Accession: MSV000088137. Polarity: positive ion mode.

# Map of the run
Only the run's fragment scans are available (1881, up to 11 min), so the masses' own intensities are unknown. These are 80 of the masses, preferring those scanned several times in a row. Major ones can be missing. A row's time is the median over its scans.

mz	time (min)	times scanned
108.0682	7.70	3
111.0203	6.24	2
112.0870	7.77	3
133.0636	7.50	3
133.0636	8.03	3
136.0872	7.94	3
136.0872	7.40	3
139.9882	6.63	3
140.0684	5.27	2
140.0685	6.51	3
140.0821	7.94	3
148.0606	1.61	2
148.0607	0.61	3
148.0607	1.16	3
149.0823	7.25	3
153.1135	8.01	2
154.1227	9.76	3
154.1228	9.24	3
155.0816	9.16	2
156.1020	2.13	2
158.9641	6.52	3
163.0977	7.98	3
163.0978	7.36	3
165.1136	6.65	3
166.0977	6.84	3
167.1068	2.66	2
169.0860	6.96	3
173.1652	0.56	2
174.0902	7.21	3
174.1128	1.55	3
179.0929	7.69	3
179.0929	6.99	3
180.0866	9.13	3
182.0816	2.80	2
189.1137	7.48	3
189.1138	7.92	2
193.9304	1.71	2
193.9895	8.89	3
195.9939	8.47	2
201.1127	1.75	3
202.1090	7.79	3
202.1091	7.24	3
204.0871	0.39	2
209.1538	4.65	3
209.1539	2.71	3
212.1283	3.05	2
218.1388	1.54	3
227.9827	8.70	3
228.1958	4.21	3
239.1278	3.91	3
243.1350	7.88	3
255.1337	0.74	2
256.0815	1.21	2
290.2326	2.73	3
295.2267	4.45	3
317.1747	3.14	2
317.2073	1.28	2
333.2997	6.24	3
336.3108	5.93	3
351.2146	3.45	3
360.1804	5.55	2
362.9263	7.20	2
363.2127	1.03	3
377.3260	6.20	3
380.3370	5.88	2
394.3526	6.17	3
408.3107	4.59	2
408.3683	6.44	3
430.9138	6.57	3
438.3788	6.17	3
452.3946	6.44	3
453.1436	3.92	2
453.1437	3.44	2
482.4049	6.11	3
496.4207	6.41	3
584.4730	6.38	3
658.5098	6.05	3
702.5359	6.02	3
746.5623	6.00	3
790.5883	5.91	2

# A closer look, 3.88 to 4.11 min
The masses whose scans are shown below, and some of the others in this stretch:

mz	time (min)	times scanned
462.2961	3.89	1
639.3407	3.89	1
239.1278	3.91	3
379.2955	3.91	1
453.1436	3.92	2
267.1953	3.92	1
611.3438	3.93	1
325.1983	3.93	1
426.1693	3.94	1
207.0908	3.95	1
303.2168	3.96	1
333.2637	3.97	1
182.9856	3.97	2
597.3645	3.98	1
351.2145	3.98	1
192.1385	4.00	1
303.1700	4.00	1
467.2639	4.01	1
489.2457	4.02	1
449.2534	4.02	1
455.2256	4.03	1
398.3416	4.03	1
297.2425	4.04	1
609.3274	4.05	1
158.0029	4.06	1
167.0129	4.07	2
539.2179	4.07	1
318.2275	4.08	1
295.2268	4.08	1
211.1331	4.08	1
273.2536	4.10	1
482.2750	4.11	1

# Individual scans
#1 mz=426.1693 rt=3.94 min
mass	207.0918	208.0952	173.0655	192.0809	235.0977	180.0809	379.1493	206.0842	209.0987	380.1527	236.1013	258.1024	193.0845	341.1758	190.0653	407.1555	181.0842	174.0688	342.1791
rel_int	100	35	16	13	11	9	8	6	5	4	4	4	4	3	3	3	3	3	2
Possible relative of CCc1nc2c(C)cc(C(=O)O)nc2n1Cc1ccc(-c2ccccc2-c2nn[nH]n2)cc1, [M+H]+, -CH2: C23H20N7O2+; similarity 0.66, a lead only.

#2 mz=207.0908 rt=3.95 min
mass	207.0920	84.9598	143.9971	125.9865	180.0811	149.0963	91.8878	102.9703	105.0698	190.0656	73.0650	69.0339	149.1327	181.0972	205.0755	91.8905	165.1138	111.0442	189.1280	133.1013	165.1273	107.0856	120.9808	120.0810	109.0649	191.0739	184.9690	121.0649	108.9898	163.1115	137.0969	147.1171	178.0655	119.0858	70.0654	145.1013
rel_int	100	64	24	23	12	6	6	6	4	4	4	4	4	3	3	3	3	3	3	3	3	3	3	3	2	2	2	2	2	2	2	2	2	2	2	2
Tentative composition C14H11N2+. Possibly formed in the source.

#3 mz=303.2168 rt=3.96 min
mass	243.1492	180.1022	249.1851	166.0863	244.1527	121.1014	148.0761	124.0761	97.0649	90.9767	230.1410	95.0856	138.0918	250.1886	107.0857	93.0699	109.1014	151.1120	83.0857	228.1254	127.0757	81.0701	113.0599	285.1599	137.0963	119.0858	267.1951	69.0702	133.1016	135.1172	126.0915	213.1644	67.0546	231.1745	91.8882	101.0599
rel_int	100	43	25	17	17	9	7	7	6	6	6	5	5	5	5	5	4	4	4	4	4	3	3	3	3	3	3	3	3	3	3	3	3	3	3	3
Tentative composition C16H31O5+. Some main peaks are unassigned, so the spectrum may be mixed.

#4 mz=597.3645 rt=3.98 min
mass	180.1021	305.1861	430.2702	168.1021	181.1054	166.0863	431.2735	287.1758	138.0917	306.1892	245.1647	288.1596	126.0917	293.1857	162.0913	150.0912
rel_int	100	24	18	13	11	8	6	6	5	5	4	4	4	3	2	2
Tentatively Stercobilinogen, CCC1C(=O)NC(Cc2[nH]c(Cc3[nH]c(CC4NC(=O)C(C)C4CC)c(C)c3CCC(=O)O)c(CCC(=O)O)c2C)C1C (C33H48N4O6, [M+H]+). Estimated probability 0.60. Class: Tetrapyrroles and derivatives.
Chance of each structure for C33H48N4O6 [M+H]+:
- 0.60 Stercobilinogen, CCC1C(=O)NC(Cc2[nH]c(Cc3[nH]c(CC4NC(=O)C(C)C4CC)c(C)c3CCC(=O)O)c(CCC(=O)O)c2C)C1C
- 0.40 other
Annotated peaks:
- m/z 138.0917 C8H12NO+
- m/z 166.0863 C9H12NO2+
- m/z 168.1021 C9H14NO2+
- m/z 180.1021 C10H14NO2+
- m/z 245.1647 C15H21N2O+
- m/z 287.1758 C17H23N2O2+
- m/z 305.1861 C17H25N2O3+
- m/z 430.2702 C24H36N3O4+ loss of C9H13NO2

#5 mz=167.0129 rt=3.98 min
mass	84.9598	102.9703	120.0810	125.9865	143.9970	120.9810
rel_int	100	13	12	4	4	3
Likely calcium adduct ion: CaC5H7N2O2+. Estimated probability 0.86.

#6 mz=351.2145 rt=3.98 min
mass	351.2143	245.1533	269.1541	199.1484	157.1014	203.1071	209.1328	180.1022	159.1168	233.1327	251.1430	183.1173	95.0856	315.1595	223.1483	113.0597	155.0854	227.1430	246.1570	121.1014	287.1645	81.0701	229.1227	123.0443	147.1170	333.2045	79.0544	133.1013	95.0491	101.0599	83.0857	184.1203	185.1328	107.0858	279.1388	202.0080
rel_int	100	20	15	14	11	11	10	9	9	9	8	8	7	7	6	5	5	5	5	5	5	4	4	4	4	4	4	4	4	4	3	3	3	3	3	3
A weak lead: FA 18:2;O3, C18H32O5, [M+Na]+. This ion alone may not settle the call. Estimated probability 0.52.
Annotated peaks:
- m/z 79.0544 C6H7+
- m/z 81.0701 C6H9+
- m/z 83.0857 C6H11+
- m/z 95.0491 C6H7O+
- m/z 95.0856 C7H11+
- m/z 101.0599 C5H9O2+
- m/z 107.0858 C8H11+
- m/z 113.0597 C6H9O2+
- m/z 121.1014 C9H13+
- m/z 123.0443 C7H7O2+
- m/z 133.1013 C10H13+
- m/z 147.1170 C11H15+
- m/z 155.0854 C12H11+
- m/z 157.1014 C12H13+
- m/z 159.1168 C12H15+
- m/z 183.1173 C14H15+
- m/z 185.1328 C14H17+
- m/z 199.1484 C15H19+
- m/z 209.1328 C16H17+
- m/z 223.1483 C17H19+
- m/z 227.1430 C16H19O+
- m/z 245.1533 C16H21O2+
- m/z 333.2045 C18H30NaO4+ loss of H2O
- m/z 351.2143 C18H32NaO5+ precursor

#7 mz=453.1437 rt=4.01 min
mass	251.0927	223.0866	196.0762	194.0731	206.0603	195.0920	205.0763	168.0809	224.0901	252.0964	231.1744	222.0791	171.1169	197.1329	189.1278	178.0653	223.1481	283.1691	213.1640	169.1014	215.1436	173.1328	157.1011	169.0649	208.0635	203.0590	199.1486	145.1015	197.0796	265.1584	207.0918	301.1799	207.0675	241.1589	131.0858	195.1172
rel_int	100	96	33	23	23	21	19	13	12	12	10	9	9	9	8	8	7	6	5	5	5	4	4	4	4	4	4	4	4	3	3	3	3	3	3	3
Ion C22H22ClN6O3+, likely [M+H]+ of C22H21ClN6O3; structure open. Estimated probability 0.92. Class: Benzene and substituted derivatives.
Chance of each structure for C22H21ClN6O3 [M+H]+:
- 0.09 CCCCc1nc(Cl)c(C(=O)O)n1Cc1ccc(-c2ccccc2-c2nn[nH]n2)c(O)c1 (in silico)
- 0.08 CCCCc1nc(Cl)c(C(=O)O)n1Cc1ccc(-c2ccc(O)cc2-c2nn[nH]n2)cc1
- 0.04 CCCCc1nc(Cl)c(C(=O)O)n1Cc1ccc(-c2cc(O)ccc2-c2nn[nH]n2)cc1 (in silico)
- 0.79 other
Annotated peaks:
- m/z 157.1011 C12H13+
- m/z 168.0809 C12H10N+
- m/z 169.0649 C12H9O+
- m/z 169.1014 C13H13+
- m/z 171.1169 C13H15+
- m/z 173.1328 C13H17+
- m/z 178.0653 C13H8N+
- m/z 189.1278 C13H17O+
- m/z 194.0731 C11H13ClN+
- m/z 195.0920 C13H11N2+
- m/z 196.0762 C13H10NO+
- m/z 197.1329 C15H17+
- m/z 205.0763 C14H9N2+
- m/z 206.0603 C14H8NO+
- m/z 215.1436 C15H19O+
- m/z 222.0791 C11H13ClN3+
- m/z 223.0866 C14H11N2O+
- m/z 223.1481 C17H19+
- m/z 251.0927 C14H11N4O+

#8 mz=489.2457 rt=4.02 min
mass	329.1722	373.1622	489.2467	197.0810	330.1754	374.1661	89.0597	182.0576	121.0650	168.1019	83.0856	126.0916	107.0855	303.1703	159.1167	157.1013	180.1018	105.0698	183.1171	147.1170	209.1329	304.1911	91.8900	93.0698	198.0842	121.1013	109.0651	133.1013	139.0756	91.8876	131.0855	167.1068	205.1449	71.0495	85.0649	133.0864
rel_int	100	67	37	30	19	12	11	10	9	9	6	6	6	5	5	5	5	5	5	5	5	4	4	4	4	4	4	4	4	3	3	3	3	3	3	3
Ion C25H38NaO8+, likely [M+Na]+ of C25H38O8; structure open. Estimated probability 0.89.
Chance of each structure for C25H38O8 [M+Na]+:
- 0.23 CCC(C)(C)C(=O)OC1CC(C(=O)O)C=C2C=CC(C)C(CCC(O)CC(O)CC(=O)O)C21
- 0.77 other
Annotated peaks:
- m/z 83.0856 C6H11+
- m/z 89.0597 C4H9O2+
- m/z 105.0698 C8H9+
- m/z 107.0855 C8H11+
- m/z 121.0650 C8H9O+
- m/z 147.1170 C11H15+
- m/z 157.1013 C12H13+
- m/z 159.1167 C12H15+
- m/z 182.0576 C9H10O4+•
- m/z 183.1171 C14H15+
- m/z 197.0810 C10H13O4+
- m/z 209.1329 C16H17+
- m/z 329.1722 C18H26NaO4+ loss of C7H12O4
- m/z 373.1622 C19H26NaO6+ loss of C6H12O2
- m/z 489.2467 C25H38NaO8+ precursor

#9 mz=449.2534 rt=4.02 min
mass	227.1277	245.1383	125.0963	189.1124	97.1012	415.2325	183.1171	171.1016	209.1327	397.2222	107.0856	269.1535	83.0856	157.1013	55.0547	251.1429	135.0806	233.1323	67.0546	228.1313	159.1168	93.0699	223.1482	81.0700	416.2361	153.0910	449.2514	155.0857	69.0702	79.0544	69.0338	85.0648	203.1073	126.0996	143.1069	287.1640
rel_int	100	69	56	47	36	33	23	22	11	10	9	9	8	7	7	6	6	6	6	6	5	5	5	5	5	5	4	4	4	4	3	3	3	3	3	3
Tentative composition C25H37O7+. Estimated probability 0.78.
Annotated peaks:
- m/z 55.0547 C4H7+
- m/z 67.0546 C5H7+
- m/z 81.0700 C6H9+
- m/z 83.0856 C6H11+
- m/z 93.0699 C7H9+
- m/z 97.1012 C7H13+
- m/z 107.0856 C8H11+
- m/z 125.0963 C8H13O+
- m/z 135.0806 C9H11O+
- m/z 153.0910 C9H13O2+
- m/z 157.1013 C12H13+
- m/z 159.1168 C12H15+
- m/z 171.1016 C9H15O3+
- m/z 183.1171 C14H15+
- m/z 189.1124 C9H17O4+
- m/z 209.1327 C16H17+
- m/z 223.1482 C17H19+
- m/z 227.1277 C12H19O4+
- m/z 233.1323 C18H17+
- m/z 245.1383 C12H21O5+
- m/z 269.1535 C18H21O2+ loss of C7H16O5
- m/z 397.2222 C21H33O7+ loss of C4H4
- m/z 449.2514 C25H37O7+ precursor

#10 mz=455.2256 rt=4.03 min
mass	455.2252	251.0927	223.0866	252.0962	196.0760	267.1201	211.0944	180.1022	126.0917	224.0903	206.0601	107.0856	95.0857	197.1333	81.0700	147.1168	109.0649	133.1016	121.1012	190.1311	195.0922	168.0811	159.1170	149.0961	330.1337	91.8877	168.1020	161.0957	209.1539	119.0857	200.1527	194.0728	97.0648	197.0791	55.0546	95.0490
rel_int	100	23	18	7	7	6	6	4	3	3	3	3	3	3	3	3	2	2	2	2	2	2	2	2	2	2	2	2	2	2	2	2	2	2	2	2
Tentative composition C21H36NaO9+. This scan alone may not settle the call.

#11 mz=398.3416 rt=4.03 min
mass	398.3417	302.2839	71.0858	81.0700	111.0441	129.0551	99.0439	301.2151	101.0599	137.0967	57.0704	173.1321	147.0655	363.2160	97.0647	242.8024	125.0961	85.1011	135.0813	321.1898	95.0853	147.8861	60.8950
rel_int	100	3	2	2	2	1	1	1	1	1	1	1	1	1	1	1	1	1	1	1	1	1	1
Tentative composition C27H44NO+. Estimated probability 0.70.
Annotated peaks:
- m/z 57.0704 C4H9+
- m/z 71.0858 C5H11+
- m/z 81.0700 C6H9+
- m/z 85.1011 C6H13+
- m/z 95.0853 C7H11+
- m/z 97.0647 C6H9O+
- m/z 125.0961 C8H13O+
- m/z 135.0813 C9H11O+
- m/z 137.0967 C9H13O+
- m/z 173.1321 C13H17+
- m/z 302.2839 C21H36N+ loss of C6H8O
- m/z 398.3417 C27H44NO+ precursor

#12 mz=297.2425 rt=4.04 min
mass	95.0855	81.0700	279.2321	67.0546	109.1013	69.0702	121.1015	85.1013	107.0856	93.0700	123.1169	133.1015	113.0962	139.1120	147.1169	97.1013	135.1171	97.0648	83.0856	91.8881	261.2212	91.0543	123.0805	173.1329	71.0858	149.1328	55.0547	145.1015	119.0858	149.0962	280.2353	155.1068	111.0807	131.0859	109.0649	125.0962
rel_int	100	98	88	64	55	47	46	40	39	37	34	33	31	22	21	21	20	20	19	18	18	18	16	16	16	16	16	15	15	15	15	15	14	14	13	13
A weak lead: FA 18:1;O2, C18H34O4, [M+H-H2O]+. Estimated probability 0.53.
Annotated peaks:
- m/z 55.0547 C4H7+
- m/z 67.0546 C5H7+
- m/z 69.0702 C5H9+
- m/z 71.0858 C5H11+
- m/z 81.0700 C6H9+
- m/z 83.0856 C6H11+
- m/z 85.1013 C6H13+
- m/z 91.0543 C7H7+
- m/z 93.0700 C7H9+
- m/z 95.0855 C7H11+
- m/z 97.0648 C6H9O+
- m/z 97.1013 C7H13+
- m/z 107.0856 C8H11+ loss of C10H22O3
- m/z 109.0649 C7H9O+ loss of C11H24O2
- m/z 109.1013 C8H13+ loss of C10H20O3
- m/z 111.0807 C7H11O+ loss of C11H22O2
- m/z 113.0962 C7H13O+ loss of C11H20O2
- m/z 119.0858 C9H11+
- m/z 121.1015 C9H13+ loss of C9H20O3
- m/z 123.0805 C8H11O+ loss of C10H22O2
- m/z 123.1169 C9H15+ loss of C9H18O3
- m/z 125.0962 C8H13O+ loss of C10H20O2
- m/z 131.0859 C10H11+
- m/z 133.1015 C10H13+
- m/z 135.1171 C10H15+ loss of C8H18O3
- m/z 139.1120 C9H15O+ loss of C9H18O2
- m/z 145.1015 C11H13+
- m/z 147.1169 C11H15+
- m/z 149.0962 C10H13O+
- m/z 149.1328 C11H17+ loss of C7H16O3
- m/z 155.1068 C9H15O2+ loss of C9H18O
- m/z 261.2212 C18H29O+ loss of 2 H2O
- m/z 279.2321 C18H31O2+ loss of H2O

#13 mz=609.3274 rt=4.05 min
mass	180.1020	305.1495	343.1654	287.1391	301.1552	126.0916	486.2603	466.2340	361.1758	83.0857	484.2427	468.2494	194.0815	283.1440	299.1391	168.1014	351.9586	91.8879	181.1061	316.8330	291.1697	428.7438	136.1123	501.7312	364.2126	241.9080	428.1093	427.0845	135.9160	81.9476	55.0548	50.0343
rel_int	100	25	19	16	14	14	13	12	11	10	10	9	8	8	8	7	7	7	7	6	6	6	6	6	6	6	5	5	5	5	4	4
Ion C33H45N4O7+, likely [M+H]+ of C33H44N4O7; structure open. This scan alone may not settle the call. Estimated probability 0.71.
Annotated peaks:
- m/z 55.0548 C4H7+
- m/z 83.0857 C6H11+
- m/z 126.0916 C7H12NO+
- m/z 136.1123 C9H14N+
- m/z 168.1014 C9H14NO2+
- m/z 180.1020 C10H14NO2+
- m/z 194.0815 C10H12NO3+
- m/z 283.1440 C17H19N2O2+
- m/z 287.1391 C16H19N2O3+
- m/z 291.1697 C16H23N2O3+
- m/z 299.1391 C17H19N2O3+
- m/z 301.1552 C17H21N2O3+
- m/z 305.1495 C16H21N2O4+
- m/z 343.1654 C19H23N2O4+
- m/z 361.1758 C19H25N2O5+
- m/z 364.2126 C20H30NO5+
- m/z 466.2340 C26H32N3O5+ loss of C7H13NO2
- m/z 468.2494 C26H34N3O5+ loss of C7H11NO2
- m/z 484.2427 C26H34N3O6+ loss of C7H11NO
- m/z 486.2603 C26H36N3O6+ loss of C7H9NO

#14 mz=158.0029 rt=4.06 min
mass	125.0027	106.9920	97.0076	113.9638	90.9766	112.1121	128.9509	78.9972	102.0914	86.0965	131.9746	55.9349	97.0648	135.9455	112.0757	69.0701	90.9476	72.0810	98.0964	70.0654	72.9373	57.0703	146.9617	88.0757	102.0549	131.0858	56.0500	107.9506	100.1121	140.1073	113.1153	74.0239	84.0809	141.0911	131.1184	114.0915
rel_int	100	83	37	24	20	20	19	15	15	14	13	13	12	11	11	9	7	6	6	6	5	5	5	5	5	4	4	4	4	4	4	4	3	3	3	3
Not annotated.

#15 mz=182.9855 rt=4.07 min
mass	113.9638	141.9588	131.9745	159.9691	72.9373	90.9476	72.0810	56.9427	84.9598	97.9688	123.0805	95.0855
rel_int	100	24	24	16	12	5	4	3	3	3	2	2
Likely inorganic or metal-containing ion. Estimated probability 0.80.

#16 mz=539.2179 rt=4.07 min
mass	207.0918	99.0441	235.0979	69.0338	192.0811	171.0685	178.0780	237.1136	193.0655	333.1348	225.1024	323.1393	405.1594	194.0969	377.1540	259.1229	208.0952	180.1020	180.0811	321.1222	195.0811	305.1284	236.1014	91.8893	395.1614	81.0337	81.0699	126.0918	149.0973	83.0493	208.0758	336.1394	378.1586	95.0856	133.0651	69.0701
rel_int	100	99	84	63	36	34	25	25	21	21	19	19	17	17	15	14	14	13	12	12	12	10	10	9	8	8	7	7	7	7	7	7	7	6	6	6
Tentative composition C24H35N4O8S+. This ion alone may not settle the call. Estimated probability 0.61.
Annotated peaks:
- m/z 69.0338 C4H5O+
- m/z 69.0701 C5H9+
- m/z 81.0337 C5H5O+
- m/z 81.0699 C6H9+
- m/z 83.0493 C5H7O+
- m/z 95.0856 C7H11+
- m/z 99.0441 C5H7O2+
- m/z 126.0918 C7H12NO+
- m/z 133.0651 C9H9O+
- m/z 171.0685 C11H9NO+•
- m/z 180.1020 C10H14NO2+
- m/z 193.0655 C14H9O+
- m/z 195.0811 C14H11O+
- m/z 235.0979 C14H11N4+
- m/z 237.1136 C14H13N4+
- m/z 305.1284 C11H21N4O4S+
- m/z 321.1222 C11H21N4O5S+
- m/z 333.1348 C18H21O6+
- m/z 377.1540 C19H25N2O4S+ loss of C5H10N2O4

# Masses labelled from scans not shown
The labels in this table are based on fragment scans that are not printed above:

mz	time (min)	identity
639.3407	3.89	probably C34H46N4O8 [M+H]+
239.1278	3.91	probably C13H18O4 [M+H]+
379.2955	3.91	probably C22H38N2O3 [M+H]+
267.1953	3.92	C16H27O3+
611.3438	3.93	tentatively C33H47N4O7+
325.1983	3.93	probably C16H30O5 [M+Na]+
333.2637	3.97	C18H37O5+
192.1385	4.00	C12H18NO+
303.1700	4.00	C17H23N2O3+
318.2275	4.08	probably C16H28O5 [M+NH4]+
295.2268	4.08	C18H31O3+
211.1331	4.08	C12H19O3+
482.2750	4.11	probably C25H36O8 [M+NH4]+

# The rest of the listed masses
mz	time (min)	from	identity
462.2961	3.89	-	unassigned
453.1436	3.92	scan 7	probably C22H21ClN6O3 [M+H]+
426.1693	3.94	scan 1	unassigned
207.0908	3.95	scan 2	tentatively C14H11N2+
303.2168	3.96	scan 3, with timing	probably [M+H]+ of the molecule that gives 325.1983 (C16H30O5)
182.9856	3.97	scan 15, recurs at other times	probably an inorganic or metal-containing ion (perhaps background, or a peak's tail)
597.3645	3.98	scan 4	tentatively Stercobilinogen, C33H48N4O6 [M+H]+
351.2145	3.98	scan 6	tentatively FA 18:2;O3, C18H32O5 [M+Na]+
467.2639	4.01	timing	probably [M+H]+ of the molecule that gives 489.2457 (C25H38O8)
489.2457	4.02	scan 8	probably C25H38O8 [M+Na]+
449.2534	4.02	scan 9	tentatively C25H37O7+
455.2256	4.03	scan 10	tentatively C21H36NaO9+
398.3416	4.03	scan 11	tentatively C27H44NO+
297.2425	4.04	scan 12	tentatively FA 18:1;O2, C18H34O4 [M+H-H2O]+
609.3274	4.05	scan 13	probably C33H44N4O7 [M+H]+
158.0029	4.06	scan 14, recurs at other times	unassigned (perhaps background, or a peak's tail)
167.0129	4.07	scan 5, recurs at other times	probably a calcium adduct ion (perhaps background, or a peak's tail)
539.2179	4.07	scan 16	tentatively C24H35N4O8S+
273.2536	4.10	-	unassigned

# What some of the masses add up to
- At 3.93 min, 2 masses probably come from one molecule, C16H30O5: 325.1983 [M+Na]+ and 303.2168 [M+H]+.
- At 4.02 min, 2 masses probably come from one molecule, C25H38O8: 489.2457 [M+Na]+ and 467.2639 [M+H]+.